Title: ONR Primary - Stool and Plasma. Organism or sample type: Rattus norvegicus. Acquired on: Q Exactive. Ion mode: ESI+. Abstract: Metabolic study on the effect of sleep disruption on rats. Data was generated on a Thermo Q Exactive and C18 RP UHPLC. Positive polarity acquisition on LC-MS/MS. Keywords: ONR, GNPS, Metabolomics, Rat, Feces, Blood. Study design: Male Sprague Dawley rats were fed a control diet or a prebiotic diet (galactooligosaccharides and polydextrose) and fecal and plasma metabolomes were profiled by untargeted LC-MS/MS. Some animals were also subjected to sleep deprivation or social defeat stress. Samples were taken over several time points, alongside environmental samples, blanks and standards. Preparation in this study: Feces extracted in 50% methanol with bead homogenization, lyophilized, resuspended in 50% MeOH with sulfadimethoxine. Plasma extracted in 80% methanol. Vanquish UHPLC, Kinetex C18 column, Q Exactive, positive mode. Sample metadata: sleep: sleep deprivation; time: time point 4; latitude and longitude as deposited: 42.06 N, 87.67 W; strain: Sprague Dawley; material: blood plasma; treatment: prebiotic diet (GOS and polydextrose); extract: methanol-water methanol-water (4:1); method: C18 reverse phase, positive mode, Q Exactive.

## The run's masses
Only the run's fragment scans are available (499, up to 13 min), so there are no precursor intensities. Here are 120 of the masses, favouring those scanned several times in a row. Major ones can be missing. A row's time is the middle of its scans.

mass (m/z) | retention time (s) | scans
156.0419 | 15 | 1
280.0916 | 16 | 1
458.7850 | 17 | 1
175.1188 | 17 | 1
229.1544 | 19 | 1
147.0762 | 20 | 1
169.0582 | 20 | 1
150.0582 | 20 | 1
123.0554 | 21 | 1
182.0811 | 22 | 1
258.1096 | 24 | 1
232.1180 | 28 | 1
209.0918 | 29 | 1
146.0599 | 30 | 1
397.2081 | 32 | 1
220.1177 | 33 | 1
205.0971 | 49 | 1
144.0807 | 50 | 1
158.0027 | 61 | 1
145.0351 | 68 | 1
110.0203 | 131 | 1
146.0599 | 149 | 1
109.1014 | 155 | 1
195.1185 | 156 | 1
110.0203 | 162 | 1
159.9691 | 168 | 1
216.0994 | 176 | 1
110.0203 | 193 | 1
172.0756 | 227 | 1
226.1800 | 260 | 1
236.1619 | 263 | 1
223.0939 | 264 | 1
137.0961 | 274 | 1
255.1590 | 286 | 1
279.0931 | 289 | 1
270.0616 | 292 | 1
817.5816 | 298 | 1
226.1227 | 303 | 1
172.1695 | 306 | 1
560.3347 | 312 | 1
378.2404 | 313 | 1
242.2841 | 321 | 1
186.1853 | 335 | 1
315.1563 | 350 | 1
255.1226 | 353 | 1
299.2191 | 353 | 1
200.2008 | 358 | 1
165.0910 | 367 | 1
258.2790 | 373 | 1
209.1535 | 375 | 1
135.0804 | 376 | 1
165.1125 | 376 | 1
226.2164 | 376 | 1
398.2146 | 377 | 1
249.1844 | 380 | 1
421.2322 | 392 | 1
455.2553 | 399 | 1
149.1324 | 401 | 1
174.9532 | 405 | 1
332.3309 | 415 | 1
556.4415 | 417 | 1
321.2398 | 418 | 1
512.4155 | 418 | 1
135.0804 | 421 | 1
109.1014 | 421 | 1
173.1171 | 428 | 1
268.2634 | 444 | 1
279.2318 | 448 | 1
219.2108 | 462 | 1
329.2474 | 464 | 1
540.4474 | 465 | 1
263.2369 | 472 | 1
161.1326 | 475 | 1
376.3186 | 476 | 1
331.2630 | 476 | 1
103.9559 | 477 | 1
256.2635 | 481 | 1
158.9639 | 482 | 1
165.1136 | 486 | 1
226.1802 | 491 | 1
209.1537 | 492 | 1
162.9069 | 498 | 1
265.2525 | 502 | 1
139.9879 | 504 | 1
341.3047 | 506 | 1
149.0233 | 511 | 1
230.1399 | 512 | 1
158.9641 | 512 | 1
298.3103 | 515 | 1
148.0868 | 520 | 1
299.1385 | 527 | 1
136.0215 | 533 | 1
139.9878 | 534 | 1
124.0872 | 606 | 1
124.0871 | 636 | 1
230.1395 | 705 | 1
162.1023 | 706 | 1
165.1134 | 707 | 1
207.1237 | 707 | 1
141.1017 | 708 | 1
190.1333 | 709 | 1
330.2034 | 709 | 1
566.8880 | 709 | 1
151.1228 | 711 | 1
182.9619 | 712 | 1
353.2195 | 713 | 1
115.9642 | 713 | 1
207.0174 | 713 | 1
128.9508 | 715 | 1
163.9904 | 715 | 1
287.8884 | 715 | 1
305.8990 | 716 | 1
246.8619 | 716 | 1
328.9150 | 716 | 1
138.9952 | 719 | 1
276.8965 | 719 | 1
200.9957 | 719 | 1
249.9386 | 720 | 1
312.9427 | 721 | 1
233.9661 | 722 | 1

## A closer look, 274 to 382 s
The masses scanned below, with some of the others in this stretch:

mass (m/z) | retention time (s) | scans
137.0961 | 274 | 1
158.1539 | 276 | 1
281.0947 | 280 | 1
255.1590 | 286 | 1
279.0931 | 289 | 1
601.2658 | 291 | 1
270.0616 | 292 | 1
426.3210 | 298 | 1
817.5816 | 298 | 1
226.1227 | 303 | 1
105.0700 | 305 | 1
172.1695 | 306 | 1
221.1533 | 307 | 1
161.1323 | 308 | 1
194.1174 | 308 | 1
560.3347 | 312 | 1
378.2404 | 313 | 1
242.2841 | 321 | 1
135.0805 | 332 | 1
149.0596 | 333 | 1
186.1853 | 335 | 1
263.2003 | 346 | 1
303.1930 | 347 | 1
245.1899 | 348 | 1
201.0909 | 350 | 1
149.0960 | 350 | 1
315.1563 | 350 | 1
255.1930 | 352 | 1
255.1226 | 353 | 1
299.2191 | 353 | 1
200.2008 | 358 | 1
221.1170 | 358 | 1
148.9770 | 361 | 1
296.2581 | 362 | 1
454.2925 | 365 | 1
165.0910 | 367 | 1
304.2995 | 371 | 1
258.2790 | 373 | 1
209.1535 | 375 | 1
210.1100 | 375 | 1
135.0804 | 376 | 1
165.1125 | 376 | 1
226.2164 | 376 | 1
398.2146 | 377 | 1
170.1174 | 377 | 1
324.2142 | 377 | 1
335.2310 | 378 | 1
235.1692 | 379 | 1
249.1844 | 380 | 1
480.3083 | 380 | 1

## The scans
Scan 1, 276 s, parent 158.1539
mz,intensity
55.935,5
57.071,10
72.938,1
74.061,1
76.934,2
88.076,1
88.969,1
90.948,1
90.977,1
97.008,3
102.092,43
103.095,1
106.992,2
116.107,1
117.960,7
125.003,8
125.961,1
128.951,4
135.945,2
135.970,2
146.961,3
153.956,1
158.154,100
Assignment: Ion C9H20NO+, likely [M+H]+ of C9H19NO; structure open. Confidence 0.91.
Peaks: m/z 158.154 C9H20NO+ (precursor) | m/z 102.092 C5H12NO+ | m/z 57.071 C4H9+

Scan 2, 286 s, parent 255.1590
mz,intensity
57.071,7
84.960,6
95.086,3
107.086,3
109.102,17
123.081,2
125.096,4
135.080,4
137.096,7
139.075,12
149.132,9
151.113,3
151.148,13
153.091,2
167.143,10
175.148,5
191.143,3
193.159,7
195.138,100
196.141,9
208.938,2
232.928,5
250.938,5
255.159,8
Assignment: Ion C14H23O4+, likely [M+H]+ of C14H22O4; structure open. Confidence 0.90.
Peaks: m/z 255.159 C14H23O4+ (precursor) | m/z 195.138 C12H19O2+ | m/z 193.159 C13H21O+ | m/z 175.148 C13H19+ | m/z 167.143 C11H19O+ | m/z 151.148 C11H19+ | m/z 149.132 C11H17+ | m/z 139.075 C8H11O2+ | m/z 137.096 C9H13O+ | m/z 125.096 C8H13O+ | m/z 109.102 C8H13+ | m/z 57.071 C4H9+

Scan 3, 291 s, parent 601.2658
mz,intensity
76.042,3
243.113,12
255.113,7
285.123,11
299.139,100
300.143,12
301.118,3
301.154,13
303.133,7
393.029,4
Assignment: Ion C33H37N4O7+, likely [M+H]+ of C33H36N4O7; structure open. Confidence 0.94. Likely class: Tetrapyrroles and derivatives.
Peaks: m/z 299.139 C17H19N2O3+ | m/z 255.113 C15H15N2O2+ | m/z 243.113 C14H15N2O2+

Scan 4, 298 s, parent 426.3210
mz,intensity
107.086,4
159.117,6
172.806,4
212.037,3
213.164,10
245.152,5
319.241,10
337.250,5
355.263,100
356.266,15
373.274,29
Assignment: Putatively cholic acid (C24H40O5, [M+NH4]+): CC(CCC(=O)O)C1CCC2C3C(O)CC4CC(O)CCC4(C)C3CC(O)C12C Isomers are not excluded.
Peaks: m/z 373.274 C24H37O3+ | m/z 355.263 C24H35O2+ | m/z 213.164 C16H21+ | m/z 159.117 C12H15+ | m/z 107.086 C8H11+

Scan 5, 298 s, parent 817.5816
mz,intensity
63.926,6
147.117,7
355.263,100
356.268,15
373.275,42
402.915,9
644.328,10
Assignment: Comes out with scan 4, and together they fit one molecule, C24H40O5, as [M+NH4]+ there and [2M+H]+ here. That would make the ion C48H81O10+.
Peaks: m/z 373.275 C24H37O3+ | m/z 355.263 C24H35O2+ | m/z 147.117 C11H15+

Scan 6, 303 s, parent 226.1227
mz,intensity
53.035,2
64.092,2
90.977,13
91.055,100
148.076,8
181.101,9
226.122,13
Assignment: Composition C15H16NO+; not identified further. Confidence 1.00.
Peaks: m/z 226.122 C15H16NO+ (precursor) | m/z 181.101 C14H13+ | m/z 148.076 C9H10NO+ | m/z 91.055 C7H7+

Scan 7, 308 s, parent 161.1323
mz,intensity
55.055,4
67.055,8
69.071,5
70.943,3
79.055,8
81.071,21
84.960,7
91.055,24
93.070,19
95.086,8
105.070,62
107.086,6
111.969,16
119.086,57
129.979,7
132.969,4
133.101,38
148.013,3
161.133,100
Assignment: Composition C12H17+; not identified further. Confidence 0.99.
Peaks: m/z 161.133 C12H17+ (precursor) | m/z 133.101 C10H13+ | m/z 119.086 C9H11+ | m/z 107.086 C8H11+ | m/z 105.070 C8H9+ | m/z 95.086 C7H11+ | m/z 93.070 C7H9+ | m/z 91.055 C7H7+ | m/z 81.071 C6H9+ | m/z 79.055 C6H7+ | m/z 69.071 C5H9+ | m/z 67.055 C5H7+ | m/z 55.055 C4H7+

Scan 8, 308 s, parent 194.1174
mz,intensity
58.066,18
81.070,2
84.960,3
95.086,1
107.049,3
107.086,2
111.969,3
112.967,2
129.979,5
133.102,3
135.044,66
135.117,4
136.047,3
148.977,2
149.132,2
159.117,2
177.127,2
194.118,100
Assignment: Composition C11H16NO2+; not identified further. Confidence 1.00.
Peaks: m/z 194.118 C11H16NO2+ (precursor) | m/z 135.117 C10H15+ | m/z 135.044 C8H7O2+ | m/z 133.102 C10H13+ | m/z 107.049 C7H7O+ | m/z 58.066 C3H8N+

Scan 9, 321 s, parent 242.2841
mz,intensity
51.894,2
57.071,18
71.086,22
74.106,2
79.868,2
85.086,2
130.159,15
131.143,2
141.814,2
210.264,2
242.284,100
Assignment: Composition C16H36N+; not identified further. Confidence 1.00.
Peaks: m/z 242.284 C16H36N+ (precursor) | m/z 130.159 C8H20N+ | m/z 71.086 C5H11+ | m/z 57.071 C4H9+

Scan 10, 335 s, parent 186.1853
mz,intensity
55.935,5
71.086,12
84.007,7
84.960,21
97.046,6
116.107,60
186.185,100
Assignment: Ion C11H24NO+, likely [M+H]+ of C11H23NO; structure open. Confidence 0.95.
Peaks: m/z 186.185 C11H24NO+ (precursor) | m/z 116.107 C6H14NO+ | m/z 71.086 C5H11+
Chance of each structure for C11H23NO [M+H]+: CCC(C)CNC(=O)C(C)C(C)C (in silico): 12% | N-[(2S)-2-methylbutyl]hexanamide, CCCCCC(=O)NCC(C)CC: 8% | 3-methyl-N-(2-methylbutyl)pentanamide, CCC(C)CNC(=O)CC(C)CC: 8% | N-pentylhexanamide, CCCCCNC(=O)CCCCC: 7% | none of these: 65%

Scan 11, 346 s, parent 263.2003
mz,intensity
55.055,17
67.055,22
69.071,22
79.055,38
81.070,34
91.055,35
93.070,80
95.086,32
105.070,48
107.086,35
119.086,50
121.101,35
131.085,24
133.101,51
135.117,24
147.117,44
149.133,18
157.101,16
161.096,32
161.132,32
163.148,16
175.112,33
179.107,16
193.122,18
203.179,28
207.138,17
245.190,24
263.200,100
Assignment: Tentatively the lipid FA 17:3;O (C17H28O3, [M+H-H2O]+). Confidence 0.69.
Peaks: m/z 263.200 C17H27O2+ (precursor) | m/z 207.138 C13H19O2+ | m/z 203.179 C15H23+ | m/z 193.122 C12H17O2+ | m/z 179.107 C11H15O2+ | m/z 175.112 C12H15O+ | m/z 163.148 C12H19+ | m/z 161.132 C12H17+ | m/z 161.096 C11H13O+ | m/z 149.133 C11H17+ | m/z 147.117 C11H15+ | m/z 135.117 C10H15+ | m/z 133.101 C10H13+ | m/z 131.085 C10H11+ | m/z 121.101 C9H13+ | m/z 119.086 C9H11+ | m/z 107.086 C8H11+ | m/z 105.070 C8H9+ | m/z 95.086 C7H11+ | m/z 93.070 C7H9+ | m/z 91.055 C7H7+ | m/z 81.070 C6H9+ | m/z 79.055 C6H7+ | m/z 69.071 C5H9+ | m/z 67.055 C5H7+ | m/z 55.055 C4H7+

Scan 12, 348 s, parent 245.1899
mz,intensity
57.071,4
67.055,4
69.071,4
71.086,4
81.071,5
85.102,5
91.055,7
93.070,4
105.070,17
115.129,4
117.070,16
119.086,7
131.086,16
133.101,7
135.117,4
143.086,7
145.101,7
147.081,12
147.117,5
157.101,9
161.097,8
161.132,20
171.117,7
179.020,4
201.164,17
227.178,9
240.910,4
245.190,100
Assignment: Appears at about the same time as scan 11, and together they fit one molecule, C17H28O3, as [M+H-H2O]+ there and [M+H-2H2O]+ here. That would make the ion C17H25O+.
Peaks: m/z 245.190 C17H25O+ (precursor) | m/z 201.164 C15H21+ | m/z 171.117 C13H15+ | m/z 161.132 C12H17+ | m/z 161.097 C11H13O+ | m/z 157.101 C12H13+ | m/z 147.117 C11H15+ | m/z 147.081 C10H11O+ | m/z 145.101 C11H13+ | m/z 143.086 C11H11+ | m/z 135.117 C10H15+ | m/z 133.101 C10H13+ | m/z 131.086 C10H11+ | m/z 119.086 C9H11+ | m/z 117.070 C9H9+ | m/z 105.070 C8H9+ | m/z 93.070 C7H9+ | m/z 91.055 C7H7+ | m/z 85.102 C6H13+ | m/z 81.071 C6H9+ | m/z 71.086 C5H11+ | m/z 69.071 C5H9+ | m/z 67.055 C5H7+ | m/z 57.071 C4H9+

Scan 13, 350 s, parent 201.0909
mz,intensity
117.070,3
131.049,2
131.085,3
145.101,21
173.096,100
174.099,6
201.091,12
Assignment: Composition C13H13O2+; not identified further. Confidence 0.99.
Peaks: m/z 201.091 C13H13O2+ (precursor) | m/z 173.096 C12H13O+ | m/z 145.101 C11H13+

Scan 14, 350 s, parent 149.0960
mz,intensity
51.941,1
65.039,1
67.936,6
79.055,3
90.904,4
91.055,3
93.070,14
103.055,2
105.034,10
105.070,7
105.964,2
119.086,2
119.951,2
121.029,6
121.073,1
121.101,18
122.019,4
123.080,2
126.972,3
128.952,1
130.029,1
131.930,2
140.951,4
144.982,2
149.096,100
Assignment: Composition C10H13O+; not identified further. Confidence 1.00.
Peaks: m/z 149.096 C10H13O+ (precursor) | m/z 123.080 C8H11O+ | m/z 121.101 C9H13+ | m/z 119.086 C9H11+ | m/z 105.070 C8H9+ | m/z 105.034 C7H5O+ | m/z 103.055 C8H7+ | m/z 93.070 C7H9+ | m/z 91.055 C7H7+ | m/z 79.055 C6H7+ | m/z 65.039 C5H5+
Chance of each structure for C10H12O [M+H]+: Mesitaldehyde, Cc1cc(C)c(C=O)c(C)c1: 8% | Cuminaldehyde, CC(C)c1ccc(C=O)cc1: 3% | 2,4,5-trimethylbenzaldehyde, Cc1cc(C)c(C=O)cc1C: 3% | none of these: 86%

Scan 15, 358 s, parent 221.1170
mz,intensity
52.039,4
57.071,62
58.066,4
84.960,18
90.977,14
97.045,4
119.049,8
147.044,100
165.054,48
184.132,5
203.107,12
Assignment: Ion C13H17O3+, likely [M+H]+ of C13H16O3; structure open. Confidence 0.98. Likely class: Cinnamic acids and derivatives.
Peaks: m/z 203.107 C13H15O2+ | m/z 165.054 C9H9O3+ | m/z 147.044 C9H7O2+ | m/z 119.049 C8H7O+ | m/z 57.071 C4H9+
Chance of each structure for C13H16O3 [M+H]+: 3-(3-tert-butyl-4-hydroxyphenyl)prop-2-enoic acid, CC(C)(C)c1cc(C=CC(=O)O)ccc1O: 47% | 3-(4-butoxyphenyl)prop-2-enoic acid, CCCCOc1ccc(C=CC(=O)O)cc1: 6% | 3-(5-tert-butyl-2-hydroxyphenyl)prop-2-enoic acid, CC(C)(C)c1ccc(O)c(C=CC(=O)O)c1: 5% | 3-[4-(2-methylpropoxy)phenyl]prop-2-enoic acid, CC(C)COc1ccc(C=CC(=O)O)cc1: 4% | none of these: 38%

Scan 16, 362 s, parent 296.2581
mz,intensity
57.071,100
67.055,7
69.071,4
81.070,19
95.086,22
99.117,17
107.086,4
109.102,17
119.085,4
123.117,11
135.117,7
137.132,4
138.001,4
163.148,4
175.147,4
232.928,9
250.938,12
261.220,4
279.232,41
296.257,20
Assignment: Composition C18H34NO2+; not identified further. Confidence 0.99.
Peaks: m/z 296.257 C18H34NO2+ (precursor) | m/z 279.232 C18H31O2+ | m/z 135.117 C10H15+ | m/z 123.117 C9H15+ | m/z 119.085 C9H11+ | m/z 109.102 C8H13+ | m/z 107.086 C8H11+ | m/z 99.117 C7H15+ | m/z 95.086 C7H11+ | m/z 81.070 C6H9+ | m/z 67.055 C5H7+ | m/z 57.071 C4H9+

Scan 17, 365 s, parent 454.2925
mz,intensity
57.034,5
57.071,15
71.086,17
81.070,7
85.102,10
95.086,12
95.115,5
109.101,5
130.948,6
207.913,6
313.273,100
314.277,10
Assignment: Level 3: LPE 16:0 | C21H44NO7P | [M+H]+.
Peaks: m/z 109.101 C8H13+ | m/z 95.086 C7H11+ | m/z 85.102 C6H13+ | m/z 81.070 C6H9+ | m/z 71.086 C5H11+ | m/z 57.071 C4H9+ | m/z 57.034 C3H5O+

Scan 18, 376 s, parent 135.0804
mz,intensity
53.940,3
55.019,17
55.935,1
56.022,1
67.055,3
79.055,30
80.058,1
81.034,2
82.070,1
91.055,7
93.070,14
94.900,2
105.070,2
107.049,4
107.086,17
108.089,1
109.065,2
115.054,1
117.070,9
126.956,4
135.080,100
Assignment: Composition C9H11O+; not identified further. Confidence 1.00.
Peaks: m/z 135.080 C9H11O+ (precursor) | m/z 117.070 C9H9+ | m/z 109.065 C7H9O+ | m/z 107.086 C8H11+ | m/z 107.049 C7H7O+ | m/z 105.070 C8H9+ | m/z 93.070 C7H9+ | m/z 91.055 C7H7+ | m/z 81.034 C5H5O+ | m/z 79.055 C6H7+ | m/z 67.055 C5H7+ | m/z 55.019 C3H3O+

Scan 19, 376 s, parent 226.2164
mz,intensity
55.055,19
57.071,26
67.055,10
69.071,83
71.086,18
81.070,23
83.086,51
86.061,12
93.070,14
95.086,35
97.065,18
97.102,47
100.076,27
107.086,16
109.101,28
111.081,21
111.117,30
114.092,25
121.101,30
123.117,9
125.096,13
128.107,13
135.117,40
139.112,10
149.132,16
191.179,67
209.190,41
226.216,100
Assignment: Composition C14H28NO+; not identified further. Confidence 1.00. Likely class: Fatty Acyls.
Peaks: m/z 226.216 C14H28NO+ (precursor) | m/z 209.190 C14H25O+ | m/z 191.179 C14H23+ | m/z 149.132 C11H17+ | m/z 139.112 C9H15O+ | m/z 128.107 C7H14NO+ | m/z 125.096 C8H13O+ | m/z 123.117 C9H15+ | m/z 121.101 C9H13+ | m/z 114.092 C6H12NO+ | m/z 111.117 C8H15+ | m/z 111.081 C7H11O+ | m/z 109.101 C8H13+ | m/z 107.086 C8H11+ | m/z 100.076 C5H10NO+ | m/z 97.102 C7H13+ | m/z 97.065 C6H9O+ | m/z 95.086 C7H11+ | m/z 93.070 C7H9+ | m/z 86.061 C4H8NO+ | m/z 83.086 C6H11+ | m/z 81.070 C6H9+ | m/z 71.086 C5H11+ | m/z 69.071 C5H9+ | m/z 67.055 C5H7+ | m/z 57.071 C4H9+ | m/z 55.055 C4H7+

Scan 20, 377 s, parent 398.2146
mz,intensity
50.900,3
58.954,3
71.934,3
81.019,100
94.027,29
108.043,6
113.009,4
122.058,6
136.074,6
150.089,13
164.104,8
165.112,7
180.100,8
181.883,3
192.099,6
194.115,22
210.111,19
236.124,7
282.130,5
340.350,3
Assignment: Ranked ion formulas (unconfirmed): C18H33NNaO7+ 0.15. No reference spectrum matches.

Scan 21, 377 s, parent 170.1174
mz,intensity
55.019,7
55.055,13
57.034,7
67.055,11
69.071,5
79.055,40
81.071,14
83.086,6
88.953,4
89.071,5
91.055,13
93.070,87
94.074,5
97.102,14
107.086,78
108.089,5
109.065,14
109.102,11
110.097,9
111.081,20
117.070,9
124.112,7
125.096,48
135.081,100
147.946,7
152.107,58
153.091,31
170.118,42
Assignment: Composition C9H16NO2+; not identified further. Confidence 1.00.
Peaks: m/z 170.118 C9H16NO2+ (precursor) | m/z 153.091 C9H13O2+ | m/z 152.107 C9H14NO+ | m/z 135.081 C9H11O+ | m/z 125.096 C8H13O+ | m/z 124.112 C8H14N+ | m/z 117.070 C9H9+ | m/z 111.081 C7H11O+ | m/z 110.097 C7H12N+ | m/z 109.102 C8H13+ | m/z 109.065 C7H9O+ | m/z 107.086 C8H11+ | m/z 97.102 C7H13+ | m/z 93.070 C7H9+ | m/z 91.055 C7H7+ | m/z 83.086 C6H11+ | m/z 81.071 C6H9+ | m/z 79.055 C6H7+ | m/z 69.071 C5H9+ | m/z 67.055 C5H7+ | m/z 57.034 C3H5O+ | m/z 55.055 C4H7+ | m/z 55.019 C3H3O+

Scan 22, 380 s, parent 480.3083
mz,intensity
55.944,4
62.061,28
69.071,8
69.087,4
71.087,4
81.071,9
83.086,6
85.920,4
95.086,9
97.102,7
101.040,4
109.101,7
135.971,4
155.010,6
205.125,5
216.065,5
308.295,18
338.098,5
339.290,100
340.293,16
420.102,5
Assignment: LPE 18:1, C23H46NO7P, [M+H]+; lysophosphatidylethanolamine by its class-specific fragments.
Peaks: m/z 339.290 C21H39O3+ | m/z 308.295 C20H38NO+ | m/z 155.010 C3H8O5P+ | m/z 109.101 C8H13+ | m/z 101.040 C8H5+ | m/z 97.102 C7H13+ | m/z 95.086 C7H11+ | m/z 83.086 C6H11+ | m/z 81.071 C6H9+ | m/z 69.071 C5H9+ | m/z 62.061 C2H8NO+

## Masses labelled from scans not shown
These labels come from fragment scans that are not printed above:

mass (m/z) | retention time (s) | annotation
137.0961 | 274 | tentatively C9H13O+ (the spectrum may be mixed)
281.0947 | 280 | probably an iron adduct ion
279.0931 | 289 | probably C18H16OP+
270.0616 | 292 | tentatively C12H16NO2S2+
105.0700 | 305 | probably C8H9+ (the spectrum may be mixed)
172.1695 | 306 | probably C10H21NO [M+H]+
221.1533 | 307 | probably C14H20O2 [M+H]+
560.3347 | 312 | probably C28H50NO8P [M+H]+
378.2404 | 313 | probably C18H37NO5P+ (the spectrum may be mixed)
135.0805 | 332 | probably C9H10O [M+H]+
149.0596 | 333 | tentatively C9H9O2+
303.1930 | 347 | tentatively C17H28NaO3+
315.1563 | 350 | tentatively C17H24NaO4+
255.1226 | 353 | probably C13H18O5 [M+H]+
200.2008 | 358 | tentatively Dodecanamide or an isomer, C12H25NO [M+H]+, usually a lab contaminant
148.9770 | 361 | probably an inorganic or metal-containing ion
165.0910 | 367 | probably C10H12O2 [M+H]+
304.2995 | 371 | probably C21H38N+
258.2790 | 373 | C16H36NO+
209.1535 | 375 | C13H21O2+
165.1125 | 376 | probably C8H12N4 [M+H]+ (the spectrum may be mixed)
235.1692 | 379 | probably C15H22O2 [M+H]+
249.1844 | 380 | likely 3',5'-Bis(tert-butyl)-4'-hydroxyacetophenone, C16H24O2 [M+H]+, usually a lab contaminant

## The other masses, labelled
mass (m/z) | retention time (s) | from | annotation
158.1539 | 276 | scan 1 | probably C9H19NO [M+H]+
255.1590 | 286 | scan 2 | probably C14H22O4 [M+H]+
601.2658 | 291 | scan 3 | probably C33H36N4O7 [M+H]+
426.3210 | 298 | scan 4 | putatively cholic acid, C24H40O5 [M+NH4]+
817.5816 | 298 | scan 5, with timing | probably [2M+H]+ of the molecule that gives 426.3210 (putatively cholic acid)
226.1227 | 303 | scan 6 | C15H16NO+
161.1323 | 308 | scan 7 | C12H17+
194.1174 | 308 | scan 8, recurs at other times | C11H16NO2+ (perhaps background, or a peak's tail)
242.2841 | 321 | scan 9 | C16H36N+
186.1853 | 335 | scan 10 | probably C11H23NO [M+H]+
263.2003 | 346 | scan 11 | tentatively FA 17:3;O, C17H28O3 [M+H-H2O]+
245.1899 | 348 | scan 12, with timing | probably [M+H-2H2O]+ of the molecule that gives 263.2003 (tentatively FA 17:3;O)
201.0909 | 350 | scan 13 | C13H13O2+
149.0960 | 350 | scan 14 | C10H13O+
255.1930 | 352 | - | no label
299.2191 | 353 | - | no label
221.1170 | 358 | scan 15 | probably C13H16O3 [M+H]+
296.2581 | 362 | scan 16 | C18H34NO2+
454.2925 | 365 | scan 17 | LPE 16:0, C21H44NO7P [M+H]+
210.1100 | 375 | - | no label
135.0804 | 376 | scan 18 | C9H11O+
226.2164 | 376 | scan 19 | C14H28NO+
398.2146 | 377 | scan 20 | no label
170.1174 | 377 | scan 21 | C9H16NO2+
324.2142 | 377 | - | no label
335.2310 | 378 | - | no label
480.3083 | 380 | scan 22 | LPE 18:1, C23H46NO7P [M+H]+

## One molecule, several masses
- At 298 s, 2 masses probably come from one molecule, putatively cholic acid (C24H40O5): 426.3210 [M+NH4]+ and 817.5816 [2M+H]+.
- At 346 s, 2 masses probably come from one molecule, tentatively FA 17:3;O (C17H28O3): 263.2003 [M+H-H2O]+ and 245.1899 [M+H-2H2O]+.